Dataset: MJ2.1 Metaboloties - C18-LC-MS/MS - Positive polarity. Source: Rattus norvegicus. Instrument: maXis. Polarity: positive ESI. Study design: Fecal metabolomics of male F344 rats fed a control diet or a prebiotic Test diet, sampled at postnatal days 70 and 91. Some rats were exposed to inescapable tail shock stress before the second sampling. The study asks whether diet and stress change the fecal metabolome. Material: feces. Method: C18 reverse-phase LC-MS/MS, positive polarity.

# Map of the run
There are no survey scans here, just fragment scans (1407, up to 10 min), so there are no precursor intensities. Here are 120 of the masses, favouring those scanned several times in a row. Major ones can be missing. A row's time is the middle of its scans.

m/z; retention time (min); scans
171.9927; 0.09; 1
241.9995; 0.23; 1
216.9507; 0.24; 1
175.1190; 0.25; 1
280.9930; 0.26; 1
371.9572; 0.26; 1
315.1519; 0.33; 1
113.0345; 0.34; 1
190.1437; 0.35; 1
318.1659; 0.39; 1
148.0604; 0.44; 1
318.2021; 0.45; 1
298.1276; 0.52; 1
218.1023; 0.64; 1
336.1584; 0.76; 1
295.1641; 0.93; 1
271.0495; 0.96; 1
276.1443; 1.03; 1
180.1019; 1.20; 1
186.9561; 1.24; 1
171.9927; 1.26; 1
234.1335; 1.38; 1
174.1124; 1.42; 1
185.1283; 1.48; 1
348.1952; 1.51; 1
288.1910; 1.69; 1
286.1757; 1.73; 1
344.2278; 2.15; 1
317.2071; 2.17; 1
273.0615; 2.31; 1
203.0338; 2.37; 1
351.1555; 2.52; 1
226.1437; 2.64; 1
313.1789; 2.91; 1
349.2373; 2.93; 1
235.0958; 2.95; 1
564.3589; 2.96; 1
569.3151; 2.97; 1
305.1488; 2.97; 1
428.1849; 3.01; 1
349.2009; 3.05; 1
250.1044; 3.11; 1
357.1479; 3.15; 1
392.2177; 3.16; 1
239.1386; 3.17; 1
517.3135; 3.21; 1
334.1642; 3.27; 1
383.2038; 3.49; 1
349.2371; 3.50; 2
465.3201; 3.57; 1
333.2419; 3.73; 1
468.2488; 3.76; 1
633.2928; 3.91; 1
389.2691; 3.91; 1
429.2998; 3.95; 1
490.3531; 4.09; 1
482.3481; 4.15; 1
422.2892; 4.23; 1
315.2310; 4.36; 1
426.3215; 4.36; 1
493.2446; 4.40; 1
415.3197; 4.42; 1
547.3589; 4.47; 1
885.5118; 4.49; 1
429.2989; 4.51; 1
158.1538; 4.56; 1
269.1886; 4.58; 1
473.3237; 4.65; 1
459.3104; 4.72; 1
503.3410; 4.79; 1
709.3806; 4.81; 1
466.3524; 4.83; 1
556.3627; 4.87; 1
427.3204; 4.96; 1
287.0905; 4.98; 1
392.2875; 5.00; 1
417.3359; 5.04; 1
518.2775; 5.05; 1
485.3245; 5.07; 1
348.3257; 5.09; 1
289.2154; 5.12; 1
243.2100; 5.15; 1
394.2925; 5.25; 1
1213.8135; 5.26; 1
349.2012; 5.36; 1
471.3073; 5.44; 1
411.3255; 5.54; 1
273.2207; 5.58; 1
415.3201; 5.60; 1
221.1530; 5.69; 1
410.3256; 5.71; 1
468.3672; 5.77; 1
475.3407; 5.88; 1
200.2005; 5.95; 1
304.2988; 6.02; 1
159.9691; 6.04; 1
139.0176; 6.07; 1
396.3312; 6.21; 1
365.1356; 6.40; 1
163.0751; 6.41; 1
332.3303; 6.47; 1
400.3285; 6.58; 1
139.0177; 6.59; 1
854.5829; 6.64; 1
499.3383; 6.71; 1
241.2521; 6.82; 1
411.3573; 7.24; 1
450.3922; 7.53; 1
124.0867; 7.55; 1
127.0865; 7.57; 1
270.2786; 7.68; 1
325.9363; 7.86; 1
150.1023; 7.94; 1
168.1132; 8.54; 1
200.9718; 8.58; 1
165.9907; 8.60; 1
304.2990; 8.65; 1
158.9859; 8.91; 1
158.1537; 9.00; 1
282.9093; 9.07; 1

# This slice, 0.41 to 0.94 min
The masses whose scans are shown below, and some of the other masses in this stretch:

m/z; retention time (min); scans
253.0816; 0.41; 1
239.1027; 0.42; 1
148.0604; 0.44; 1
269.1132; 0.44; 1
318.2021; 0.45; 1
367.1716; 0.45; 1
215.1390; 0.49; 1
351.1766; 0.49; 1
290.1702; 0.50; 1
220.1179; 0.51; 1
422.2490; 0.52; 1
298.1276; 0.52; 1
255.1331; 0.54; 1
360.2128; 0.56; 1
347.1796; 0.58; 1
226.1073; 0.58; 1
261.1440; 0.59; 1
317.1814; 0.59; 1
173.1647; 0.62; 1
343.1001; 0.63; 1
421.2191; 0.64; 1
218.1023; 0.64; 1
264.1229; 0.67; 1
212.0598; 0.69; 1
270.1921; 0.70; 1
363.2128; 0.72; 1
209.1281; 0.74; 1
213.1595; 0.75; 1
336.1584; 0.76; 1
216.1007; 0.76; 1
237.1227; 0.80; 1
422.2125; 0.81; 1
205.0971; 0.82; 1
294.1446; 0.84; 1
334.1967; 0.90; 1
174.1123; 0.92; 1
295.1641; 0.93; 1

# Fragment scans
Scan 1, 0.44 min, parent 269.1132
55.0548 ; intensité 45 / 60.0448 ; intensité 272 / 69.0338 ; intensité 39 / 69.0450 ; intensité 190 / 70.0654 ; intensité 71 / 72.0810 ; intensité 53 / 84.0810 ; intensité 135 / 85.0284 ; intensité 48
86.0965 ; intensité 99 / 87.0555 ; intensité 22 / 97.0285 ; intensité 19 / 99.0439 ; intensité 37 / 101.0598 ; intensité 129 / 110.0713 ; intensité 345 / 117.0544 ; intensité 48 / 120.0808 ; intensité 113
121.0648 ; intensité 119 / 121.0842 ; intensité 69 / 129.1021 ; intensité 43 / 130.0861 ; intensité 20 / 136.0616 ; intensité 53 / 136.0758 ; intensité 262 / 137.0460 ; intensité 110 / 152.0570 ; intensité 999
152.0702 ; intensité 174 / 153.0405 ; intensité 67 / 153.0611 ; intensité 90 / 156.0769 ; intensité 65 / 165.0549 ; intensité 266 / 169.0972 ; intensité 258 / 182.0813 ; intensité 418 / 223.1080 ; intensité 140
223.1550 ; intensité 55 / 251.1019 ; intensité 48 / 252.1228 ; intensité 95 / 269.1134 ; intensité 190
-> Tentatively Ser-Tyr, NC(CO)C(=O)NC(Cc1ccc(O)cc1)C(=O)O or a related isomer (C12H16N2O5, [M+H]+).
Peak formulas, by exact mass:
55.0548 C4H7+
60.0448 C2H6NO+
69.0450 C3H5N2+
70.0654 C4H8N+
72.0810 C4H10N+
84.0810 C5H10N+
85.0284 C4H5O2+
86.0965 C5H12N+
101.0598 C5H9O2+
117.0544 C5H9O3+
120.0808 C8H10N+
121.0648 C8H9O+
129.1021 C6H13N2O+
136.0758 C8H10NO+
152.0702 C8H10NO2+
165.0549 C9H9O3+
169.0972 C8H13N2O2+
182.0813 C9H12NO3+ (loss of C3H5NO2)
223.1080 C11H15N2O3+ (loss of CH2O2)
251.1019 C12H15N2O4+ (loss of H2O)
269.1134 C12H17N2O5+ (precursor)

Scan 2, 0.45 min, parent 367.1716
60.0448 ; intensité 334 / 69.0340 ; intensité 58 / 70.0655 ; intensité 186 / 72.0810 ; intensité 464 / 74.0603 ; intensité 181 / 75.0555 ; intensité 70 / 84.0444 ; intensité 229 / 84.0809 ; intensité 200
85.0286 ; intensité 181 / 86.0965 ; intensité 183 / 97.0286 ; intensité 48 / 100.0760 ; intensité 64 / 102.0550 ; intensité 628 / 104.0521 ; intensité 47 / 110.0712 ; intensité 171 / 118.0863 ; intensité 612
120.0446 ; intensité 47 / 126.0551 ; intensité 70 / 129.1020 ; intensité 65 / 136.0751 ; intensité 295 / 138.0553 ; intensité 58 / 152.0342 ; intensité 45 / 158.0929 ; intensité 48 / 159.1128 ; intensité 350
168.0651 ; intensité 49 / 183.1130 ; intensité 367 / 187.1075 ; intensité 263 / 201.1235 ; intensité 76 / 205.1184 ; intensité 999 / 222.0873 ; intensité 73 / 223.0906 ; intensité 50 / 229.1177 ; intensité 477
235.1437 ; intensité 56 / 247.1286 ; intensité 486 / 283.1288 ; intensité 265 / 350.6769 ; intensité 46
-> Ion C14H27N2O9+, likely [M+H]+ of C14H26N2O9; structure open.
Peak formulas, by exact mass:
60.0448 C2H6NO+
69.0340 C4H5O+
70.0655 C4H8N+
72.0810 C4H10N+
74.0603 C3H8NO+
75.0555 C2H7N2O+
84.0444 C4H6NO+
84.0809 C5H10N+
85.0286 C4H5O2+
86.0965 C5H12N+
97.0286 C5H5O2+
100.0760 C5H10NO+
102.0550 C4H8NO2+
118.0863 C5H12NO2+
120.0446 C7H6NO+
126.0551 C6H8NO2+
129.1020 C6H13N2O+
136.0751 C8H10NO+
138.0553 C7H8NO2+
152.0342 C7H6NO3+
159.1128 C7H15N2O2+
168.0651 C8H10NO3+
183.1130 C9H15N2O2+
187.1075 C8H15N2O3+
201.1235 C9H17N2O3+
205.1184 C8H17N2O4+
229.1177 C10H17N2O4+
235.1437 C13H19N2O2+
247.1286 C10H19N2O5+
283.1288 C13H19N2O5+

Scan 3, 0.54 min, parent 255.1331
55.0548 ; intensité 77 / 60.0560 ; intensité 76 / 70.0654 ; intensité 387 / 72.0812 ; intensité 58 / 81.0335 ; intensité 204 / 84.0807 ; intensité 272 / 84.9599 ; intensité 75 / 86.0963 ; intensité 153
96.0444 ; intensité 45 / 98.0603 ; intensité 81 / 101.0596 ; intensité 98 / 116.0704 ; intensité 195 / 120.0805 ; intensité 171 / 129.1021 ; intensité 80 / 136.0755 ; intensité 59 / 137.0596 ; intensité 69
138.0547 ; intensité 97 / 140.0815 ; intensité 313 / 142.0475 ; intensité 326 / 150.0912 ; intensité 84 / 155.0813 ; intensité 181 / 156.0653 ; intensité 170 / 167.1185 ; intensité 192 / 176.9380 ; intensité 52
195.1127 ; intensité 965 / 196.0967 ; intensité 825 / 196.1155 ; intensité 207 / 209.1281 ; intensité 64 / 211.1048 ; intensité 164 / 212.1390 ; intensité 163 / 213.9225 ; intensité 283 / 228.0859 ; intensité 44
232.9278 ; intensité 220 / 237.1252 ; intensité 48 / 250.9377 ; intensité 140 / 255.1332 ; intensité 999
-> Ion formula probably C12H19N2O4+. Another ion of the same compound would help confirm this.
Peak formulas, by exact mass:
55.0548 C4H7+
70.0654 C4H8N+
72.0812 C4H10N+
81.0335 C5H5O+
84.0807 C5H10N+
86.0963 C5H12N+
96.0444 C5H6NO+
98.0603 C5H8NO+
101.0596 C5H9O2+
116.0704 C5H10NO2+
120.0805 C8H10N+
129.1021 C6H13N2O+
136.0755 C8H10NO+
137.0596 C8H9O2+
138.0547 C7H8NO2+
150.0912 C9H12NO+
155.0813 C7H11N2O2+
156.0653 C7H10NO3+ (loss of C5H9NO)
167.1185 C9H15N2O+ (loss of C3H4O3)
195.1127 C10H15N2O2+ (loss of C2H4O2)
196.0967 C10H14NO3+ (loss of C2H5NO)
209.1281 C11H17N2O2+ (loss of CH2O2)
255.1332 C12H19N2O4+ (precursor)

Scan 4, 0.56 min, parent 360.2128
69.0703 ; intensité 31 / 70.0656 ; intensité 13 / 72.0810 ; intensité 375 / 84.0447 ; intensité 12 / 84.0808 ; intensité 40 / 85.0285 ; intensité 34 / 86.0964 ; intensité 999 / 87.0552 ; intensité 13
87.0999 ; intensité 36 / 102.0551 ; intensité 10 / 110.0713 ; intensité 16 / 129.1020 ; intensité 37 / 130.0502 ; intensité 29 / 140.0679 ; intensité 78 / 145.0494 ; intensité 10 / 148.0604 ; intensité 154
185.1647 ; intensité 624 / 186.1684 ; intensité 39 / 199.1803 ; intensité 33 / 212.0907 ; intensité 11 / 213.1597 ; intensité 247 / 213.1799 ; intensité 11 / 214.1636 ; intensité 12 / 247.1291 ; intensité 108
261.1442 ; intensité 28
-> Ion C16H30N3O6+, likely [M+H]+ of C16H29N3O6; structure open. Likely class: Polypeptides.
Peak formulas, by exact mass:
72.0810 C4H10N+
86.0964 C5H12N+
148.0604 C5H10NO4+
185.1647 C10H21N2O+
213.1597 C11H21N2O2+
247.1291 C10H19N2O5+
Possible structures for C16H29N3O6 [M+H]+ (probability):
18% Leu-Val-Glu, CC(C)CC(N)C(=O)NC(C(=O)NC(CCC(=O)O)C(=O)O)C(C)C
9% Ile-Val-Glu, CCC(C)C(N)C(=O)NC(C(=O)NC(CCC(=O)O)C(=O)O)C(C)C
4% Val-Leu-Glu, CC(C)CC(NC(=O)C(N)C(C)C)C(=O)NC(CCC(=O)O)C(=O)O
69% other

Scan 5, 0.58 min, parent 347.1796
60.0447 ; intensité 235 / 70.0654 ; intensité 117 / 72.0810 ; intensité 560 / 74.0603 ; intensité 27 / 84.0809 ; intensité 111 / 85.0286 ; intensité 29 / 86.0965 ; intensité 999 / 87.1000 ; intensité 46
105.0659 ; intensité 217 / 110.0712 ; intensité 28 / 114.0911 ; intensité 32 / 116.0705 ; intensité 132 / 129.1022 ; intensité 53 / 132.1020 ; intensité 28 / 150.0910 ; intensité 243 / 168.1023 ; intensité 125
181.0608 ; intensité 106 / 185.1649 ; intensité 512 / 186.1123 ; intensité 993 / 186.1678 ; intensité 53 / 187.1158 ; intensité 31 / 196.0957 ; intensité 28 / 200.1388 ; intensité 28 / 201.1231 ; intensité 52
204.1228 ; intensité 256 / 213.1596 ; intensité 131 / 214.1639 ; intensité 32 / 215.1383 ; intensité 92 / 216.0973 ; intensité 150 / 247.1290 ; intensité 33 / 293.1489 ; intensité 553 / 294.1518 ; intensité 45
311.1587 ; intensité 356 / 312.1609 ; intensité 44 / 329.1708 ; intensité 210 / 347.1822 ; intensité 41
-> Ion C15H27N2O7+, likely [M+H]+ of C15H26N2O7; structure open. Likely class: Carboxylic acids and derivatives.
Peak formulas, by exact mass:
60.0447 C2H6NO+
70.0654 C4H8N+
72.0810 C4H10N+
84.0809 C5H10N+
86.0965 C5H12N+
105.0659 C3H9N2O2+
116.0705 C5H10NO2+
129.1022 C6H13N2O+
150.0910 C9H12NO+
168.1023 C9H14NO2+
181.0608 C8H9N2O3+
185.1649 C10H21N2O+
186.1123 C9H16NO3+
201.1231 C9H17N2O3+
204.1228 C9H18NO4+
213.1596 C11H21N2O2+
215.1383 C10H19N2O3+
293.1489 C15H21N2O4+ (loss of 3 H2O)
311.1587 C15H23N2O5+ (loss of 2 H2O)
329.1708 C15H25N2O6+ (loss of H2O)
347.1822 C15H27N2O7+ (precursor)

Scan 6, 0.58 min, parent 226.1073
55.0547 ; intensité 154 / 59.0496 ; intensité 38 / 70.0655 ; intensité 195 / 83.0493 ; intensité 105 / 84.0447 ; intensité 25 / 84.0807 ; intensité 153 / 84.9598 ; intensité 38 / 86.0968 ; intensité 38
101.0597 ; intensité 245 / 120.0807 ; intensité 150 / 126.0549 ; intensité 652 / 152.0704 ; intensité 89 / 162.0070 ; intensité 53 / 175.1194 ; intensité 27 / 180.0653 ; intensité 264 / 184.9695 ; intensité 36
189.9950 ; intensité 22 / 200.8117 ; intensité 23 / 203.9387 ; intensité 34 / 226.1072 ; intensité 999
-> Ion C11H16NO4+, likely [M+H]+ of C11H15NO4; structure open.
Peak formulas, by exact mass:
55.0547 C4H7+
59.0496 C3H7O+
70.0655 C4H8N+
83.0493 C5H7O+
84.0807 C5H10N+
86.0968 C5H12N+
101.0597 C5H9O2+
120.0807 C8H10N+
126.0549 C6H8NO2+
152.0704 C8H10NO2+ (loss of C3H6O2)
180.0653 C9H10NO3+ (loss of C2H6O)
226.1072 C11H16NO4+ (precursor)
Possible structures for C11H15NO4 [M+H]+ (probability):
9% 5-(3-hydroxy-2-methyl-4-oxo-1-pyridinyl)pentanoic acid, Cc1c(O)c(=O)ccn1CCCCC(=O)O
5% Cc1cc(O)cc(=O)n1CCCCC(=O)O (in silico)
86% other

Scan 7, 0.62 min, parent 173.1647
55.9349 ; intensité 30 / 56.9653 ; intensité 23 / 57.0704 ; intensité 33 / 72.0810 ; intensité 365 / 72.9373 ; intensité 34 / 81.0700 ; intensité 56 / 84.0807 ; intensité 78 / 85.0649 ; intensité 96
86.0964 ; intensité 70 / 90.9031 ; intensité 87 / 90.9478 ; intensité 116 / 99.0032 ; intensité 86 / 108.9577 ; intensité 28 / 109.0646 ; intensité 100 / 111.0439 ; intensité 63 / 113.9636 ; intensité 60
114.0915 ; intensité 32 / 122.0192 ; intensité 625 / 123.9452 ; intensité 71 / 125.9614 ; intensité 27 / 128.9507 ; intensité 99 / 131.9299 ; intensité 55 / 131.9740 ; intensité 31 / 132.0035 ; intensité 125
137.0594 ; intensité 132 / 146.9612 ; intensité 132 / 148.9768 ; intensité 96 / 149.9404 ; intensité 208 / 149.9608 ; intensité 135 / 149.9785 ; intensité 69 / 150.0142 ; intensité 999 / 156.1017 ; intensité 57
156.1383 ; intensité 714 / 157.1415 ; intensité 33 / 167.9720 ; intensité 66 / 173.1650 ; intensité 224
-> Ion C9H21N2O+, likely [M+H]+ of C9H20N2O; structure open. Some main peaks are unassigned, so the spectrum may be mixed.

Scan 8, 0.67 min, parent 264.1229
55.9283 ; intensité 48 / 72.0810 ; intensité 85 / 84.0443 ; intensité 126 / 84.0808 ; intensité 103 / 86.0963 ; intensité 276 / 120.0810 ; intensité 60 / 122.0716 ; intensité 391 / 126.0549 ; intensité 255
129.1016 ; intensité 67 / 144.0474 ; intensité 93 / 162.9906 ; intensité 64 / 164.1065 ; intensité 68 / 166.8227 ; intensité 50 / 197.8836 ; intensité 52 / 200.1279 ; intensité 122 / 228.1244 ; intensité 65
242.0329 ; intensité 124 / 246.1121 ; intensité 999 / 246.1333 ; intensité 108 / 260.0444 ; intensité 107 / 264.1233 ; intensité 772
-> Ion formula probably C14H18NO4+.
Peak formulas, by exact mass:
72.0810 C4H10N+
84.0443 C4H6NO+
84.0808 C5H10N+
86.0963 C5H12N+
120.0810 C8H10N+
126.0549 C6H8NO2+
164.1065 C10H14NO+
246.1121 C14H16NO3+ (loss of H2O)
264.1233 C14H18NO4+ (precursor)

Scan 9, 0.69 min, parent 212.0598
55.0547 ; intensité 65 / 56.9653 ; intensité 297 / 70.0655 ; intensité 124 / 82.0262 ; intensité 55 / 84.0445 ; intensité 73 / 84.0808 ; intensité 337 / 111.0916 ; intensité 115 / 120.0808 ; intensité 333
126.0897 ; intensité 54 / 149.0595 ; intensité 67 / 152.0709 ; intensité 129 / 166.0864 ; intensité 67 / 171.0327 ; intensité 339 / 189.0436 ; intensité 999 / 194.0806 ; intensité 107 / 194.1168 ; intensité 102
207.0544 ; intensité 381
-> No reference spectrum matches. No confident formula. Low-mass fragments fit 152.0709 C8H10NO2+, 120.0808 C8H10N+, 111.0916 C6H11N2+, 84.0808 C5H10N+, 84.0445 C4H6NO+, 70.0655 C4H8N+, 55.0547 C4H7+. Often a marker: 120.0808 (phenylalanine immonium), 84.0808 (lysine or pipecolate immonium); isomers are possible.

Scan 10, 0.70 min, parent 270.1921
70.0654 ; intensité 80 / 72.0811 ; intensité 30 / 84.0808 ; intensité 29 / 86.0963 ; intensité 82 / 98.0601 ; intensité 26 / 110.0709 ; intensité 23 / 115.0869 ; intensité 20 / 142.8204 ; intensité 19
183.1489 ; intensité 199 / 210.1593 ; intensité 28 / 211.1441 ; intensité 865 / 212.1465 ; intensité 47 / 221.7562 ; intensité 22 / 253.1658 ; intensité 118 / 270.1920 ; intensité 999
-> Tentatively cyclo(L-Leu-Arg), CC(C)CC1NC(=O)C(CCCNC(=N)N)NC1=O or a related isomer (C12H23N5O2, [M+H]+). Likely class: Carboxylic acids and derivatives.
Peak formulas, by exact mass:
70.0654 C4H8N+
86.0963 C5H12N+
183.1489 C10H19N2O+ (loss of C2H5N3O)
211.1441 C11H19N2O2+ (loss of CH5N3)
253.1658 C12H21N4O2+ (loss of NH3)
270.1920 C12H24N5O2+ (precursor)
Possible structures for C12H23N5O2 [M+H]+ (probability):
44% cyclo(L-Leu-Arg), CC(C)CC1NC(=O)C(CCCNC(=N)N)NC1=O
7% CCC(C)C1NC(=O)C(CCCNC(=N)N)NC1=O (in silico)
49% other

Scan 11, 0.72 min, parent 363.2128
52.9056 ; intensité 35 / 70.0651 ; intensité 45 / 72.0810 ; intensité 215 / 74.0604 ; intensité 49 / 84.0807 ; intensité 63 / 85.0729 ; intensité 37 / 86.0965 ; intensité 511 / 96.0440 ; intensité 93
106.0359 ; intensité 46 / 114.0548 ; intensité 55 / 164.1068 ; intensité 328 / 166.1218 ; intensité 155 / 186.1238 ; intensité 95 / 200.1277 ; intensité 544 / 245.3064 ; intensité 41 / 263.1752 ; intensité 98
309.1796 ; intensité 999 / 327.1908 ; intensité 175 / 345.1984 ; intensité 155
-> Ion C16H31N2O7+, likely [M+H]+ of C16H30N2O7; structure open.
Peak formulas, by exact mass:
70.0651 C4H8N+
72.0810 C4H10N+
74.0604 C3H8NO+
84.0807 C5H10N+
86.0965 C5H12N+
96.0440 C5H6NO+
114.0548 C5H8NO2+
164.1068 C10H14NO+
166.1218 C10H16NO+
200.1277 C10H18NO3+
263.1752 C15H23N2O2+
309.1796 C16H25N2O4+ (loss of 3 H2O)
327.1908 C16H27N2O5+ (loss of 2 H2O)

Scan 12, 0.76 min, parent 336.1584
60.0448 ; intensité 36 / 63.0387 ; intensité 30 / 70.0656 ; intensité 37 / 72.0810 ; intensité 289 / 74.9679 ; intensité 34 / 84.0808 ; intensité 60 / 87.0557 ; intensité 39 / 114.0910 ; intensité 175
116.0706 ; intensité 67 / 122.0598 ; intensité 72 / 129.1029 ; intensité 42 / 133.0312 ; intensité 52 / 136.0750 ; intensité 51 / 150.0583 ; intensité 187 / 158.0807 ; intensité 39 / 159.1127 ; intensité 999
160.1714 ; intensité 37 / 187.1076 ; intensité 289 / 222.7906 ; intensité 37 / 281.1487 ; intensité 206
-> Tentatively Ser-Val-Met, CSCCC(NC(=O)C(NC(=O)C(N)CO)C(C)C)C(=O)O or a related isomer (C13H25N3O5S, [M+H]+). Likely class: Carboxylic acids and derivatives.
Peak formulas, by exact mass:
72.0810 C4H10N+
84.0808 C5H10N+
114.0910 C6H12NO+
116.0706 C5H10NO2+
122.0598 C7H8NO+
129.1029 C6H13N2O+
133.0312 C5H9O2S+
136.0750 C8H10NO+
150.0583 C5H12NO2S+
159.1127 C7H15N2O2+
187.1076 C8H15N2O3+

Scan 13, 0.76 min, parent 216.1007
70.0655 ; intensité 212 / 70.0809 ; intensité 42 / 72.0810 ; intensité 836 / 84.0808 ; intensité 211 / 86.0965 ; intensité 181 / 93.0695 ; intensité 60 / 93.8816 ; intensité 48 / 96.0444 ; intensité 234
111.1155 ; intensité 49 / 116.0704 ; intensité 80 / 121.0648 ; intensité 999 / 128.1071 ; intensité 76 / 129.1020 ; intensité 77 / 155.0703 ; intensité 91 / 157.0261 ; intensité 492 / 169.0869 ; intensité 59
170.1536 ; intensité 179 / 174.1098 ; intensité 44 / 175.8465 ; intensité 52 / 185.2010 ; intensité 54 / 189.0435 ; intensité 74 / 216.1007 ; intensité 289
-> Ion formula probably C13H14NO2+. This scan alone may not settle the call.

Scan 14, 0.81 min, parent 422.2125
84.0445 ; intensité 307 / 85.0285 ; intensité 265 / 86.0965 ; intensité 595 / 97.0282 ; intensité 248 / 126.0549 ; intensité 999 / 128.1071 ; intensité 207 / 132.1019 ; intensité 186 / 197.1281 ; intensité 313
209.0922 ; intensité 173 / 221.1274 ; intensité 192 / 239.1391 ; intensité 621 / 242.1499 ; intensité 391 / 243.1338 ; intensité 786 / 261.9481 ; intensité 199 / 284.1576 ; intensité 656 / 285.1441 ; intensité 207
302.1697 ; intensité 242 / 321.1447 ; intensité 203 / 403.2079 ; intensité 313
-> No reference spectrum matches. Candidate ion formulas, none certain: C17H32N3O9+ 0.20. Mass differences fit C6H12O6 to 242.1499. Low-mass fragments fit 132.1019 C6H14NO2+, 128.1071 C7H14NO+, 126.0549 C6H8NO2+, 86.0965 C5H12N+, 85.0285 C4H5O2+, 84.0445 C4H6NO+. Often a marker: 86.0965 (leucine or isoleucine immonium), 84.0445 (glutamate or glutamine fragment); isomers are possible.

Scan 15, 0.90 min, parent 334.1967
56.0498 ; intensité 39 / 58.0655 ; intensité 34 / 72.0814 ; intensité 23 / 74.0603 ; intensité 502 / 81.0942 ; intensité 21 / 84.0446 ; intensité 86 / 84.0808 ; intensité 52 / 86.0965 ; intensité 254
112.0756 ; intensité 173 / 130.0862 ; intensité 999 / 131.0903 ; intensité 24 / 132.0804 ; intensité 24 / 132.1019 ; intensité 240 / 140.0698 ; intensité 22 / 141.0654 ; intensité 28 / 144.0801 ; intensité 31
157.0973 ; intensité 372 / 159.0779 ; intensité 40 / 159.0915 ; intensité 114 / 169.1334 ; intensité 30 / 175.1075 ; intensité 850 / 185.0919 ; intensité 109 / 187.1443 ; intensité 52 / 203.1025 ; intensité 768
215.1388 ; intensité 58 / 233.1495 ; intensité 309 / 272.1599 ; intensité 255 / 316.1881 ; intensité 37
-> Tentatively Thr-Thr-Leu, CC(C)CC(NC(=O)C(NC(=O)C(N)C(C)O)C(C)O)C(=O)O or a related isomer (C14H27N3O6, [M+H]+).
Peak formulas, by exact mass:
74.0603 C3H8NO+
84.0446 C4H6NO+
84.0808 C5H10N+
86.0965 C5H12N+
112.0756 C6H10NO+
130.0862 C6H12NO2+
132.1019 C6H14NO2+
157.0973 C7H13N2O2+
159.0915 C10H11N2+
175.1075 C7H15N2O3+
185.0919 C8H13N2O3+
187.1443 C9H19N2O2+
203.1025 C8H15N2O4+
215.1388 C10H19N2O3+
233.1495 C10H21N2O4+
272.1599 C12H22N3O4+ (loss of C2H6O2)
Possible structures for C14H27N3O6 [M+H]+ (probability):
15% Thr-Thr-Leu, CC(C)CC(NC(=O)C(NC(=O)C(N)C(C)O)C(C)O)C(=O)O
11% Thr-Thr-Ile, CCC(C)C(NC(=O)C(NC(=O)C(N)C(C)O)C(C)O)C(=O)O
74% other

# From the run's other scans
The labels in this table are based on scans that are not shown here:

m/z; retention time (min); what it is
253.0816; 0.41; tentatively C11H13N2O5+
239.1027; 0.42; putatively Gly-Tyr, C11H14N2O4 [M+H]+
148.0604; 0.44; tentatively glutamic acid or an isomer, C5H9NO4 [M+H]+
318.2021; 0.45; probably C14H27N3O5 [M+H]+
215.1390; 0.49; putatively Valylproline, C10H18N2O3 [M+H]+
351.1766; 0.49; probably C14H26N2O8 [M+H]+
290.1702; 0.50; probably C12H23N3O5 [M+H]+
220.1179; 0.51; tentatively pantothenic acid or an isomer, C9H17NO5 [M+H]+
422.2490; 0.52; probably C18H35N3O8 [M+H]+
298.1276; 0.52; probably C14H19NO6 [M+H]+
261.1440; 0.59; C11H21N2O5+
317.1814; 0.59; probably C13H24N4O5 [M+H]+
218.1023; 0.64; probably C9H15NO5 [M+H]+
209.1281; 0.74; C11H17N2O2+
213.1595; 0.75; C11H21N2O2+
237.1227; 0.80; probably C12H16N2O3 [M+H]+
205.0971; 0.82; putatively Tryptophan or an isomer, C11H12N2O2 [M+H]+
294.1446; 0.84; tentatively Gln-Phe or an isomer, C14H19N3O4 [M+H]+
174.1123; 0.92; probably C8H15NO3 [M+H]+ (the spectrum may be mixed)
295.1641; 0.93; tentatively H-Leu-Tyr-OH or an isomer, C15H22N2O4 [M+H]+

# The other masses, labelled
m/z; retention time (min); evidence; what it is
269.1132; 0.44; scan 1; tentatively Ser-Tyr or an isomer, C12H16N2O5 [M+H]+
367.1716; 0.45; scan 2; probably C14H26N2O9 [M+H]+
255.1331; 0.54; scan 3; tentatively C12H19N2O4+
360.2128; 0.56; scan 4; probably C16H29N3O6 [M+H]+
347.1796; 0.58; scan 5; probably C15H26N2O7 [M+H]+
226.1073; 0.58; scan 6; probably C11H15NO4 [M+H]+
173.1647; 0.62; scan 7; probably C9H20N2O [M+H]+ (the spectrum may be mixed)
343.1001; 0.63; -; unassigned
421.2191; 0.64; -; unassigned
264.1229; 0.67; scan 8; tentatively C14H18NO4+
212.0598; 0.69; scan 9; unassigned
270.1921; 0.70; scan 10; tentatively cyclo(L-Leu-Arg) or an isomer, C12H23N5O2 [M+H]+
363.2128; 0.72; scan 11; probably C16H30N2O7 [M+H]+
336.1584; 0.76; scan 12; tentatively Ser-Val-Met or an isomer, C13H25N3O5S [M+H]+
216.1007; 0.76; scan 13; tentatively C13H14NO2+
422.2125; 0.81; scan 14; unassigned
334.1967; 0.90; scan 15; tentatively Thr-Thr-Leu or an isomer, C14H27N3O6 [M+H]+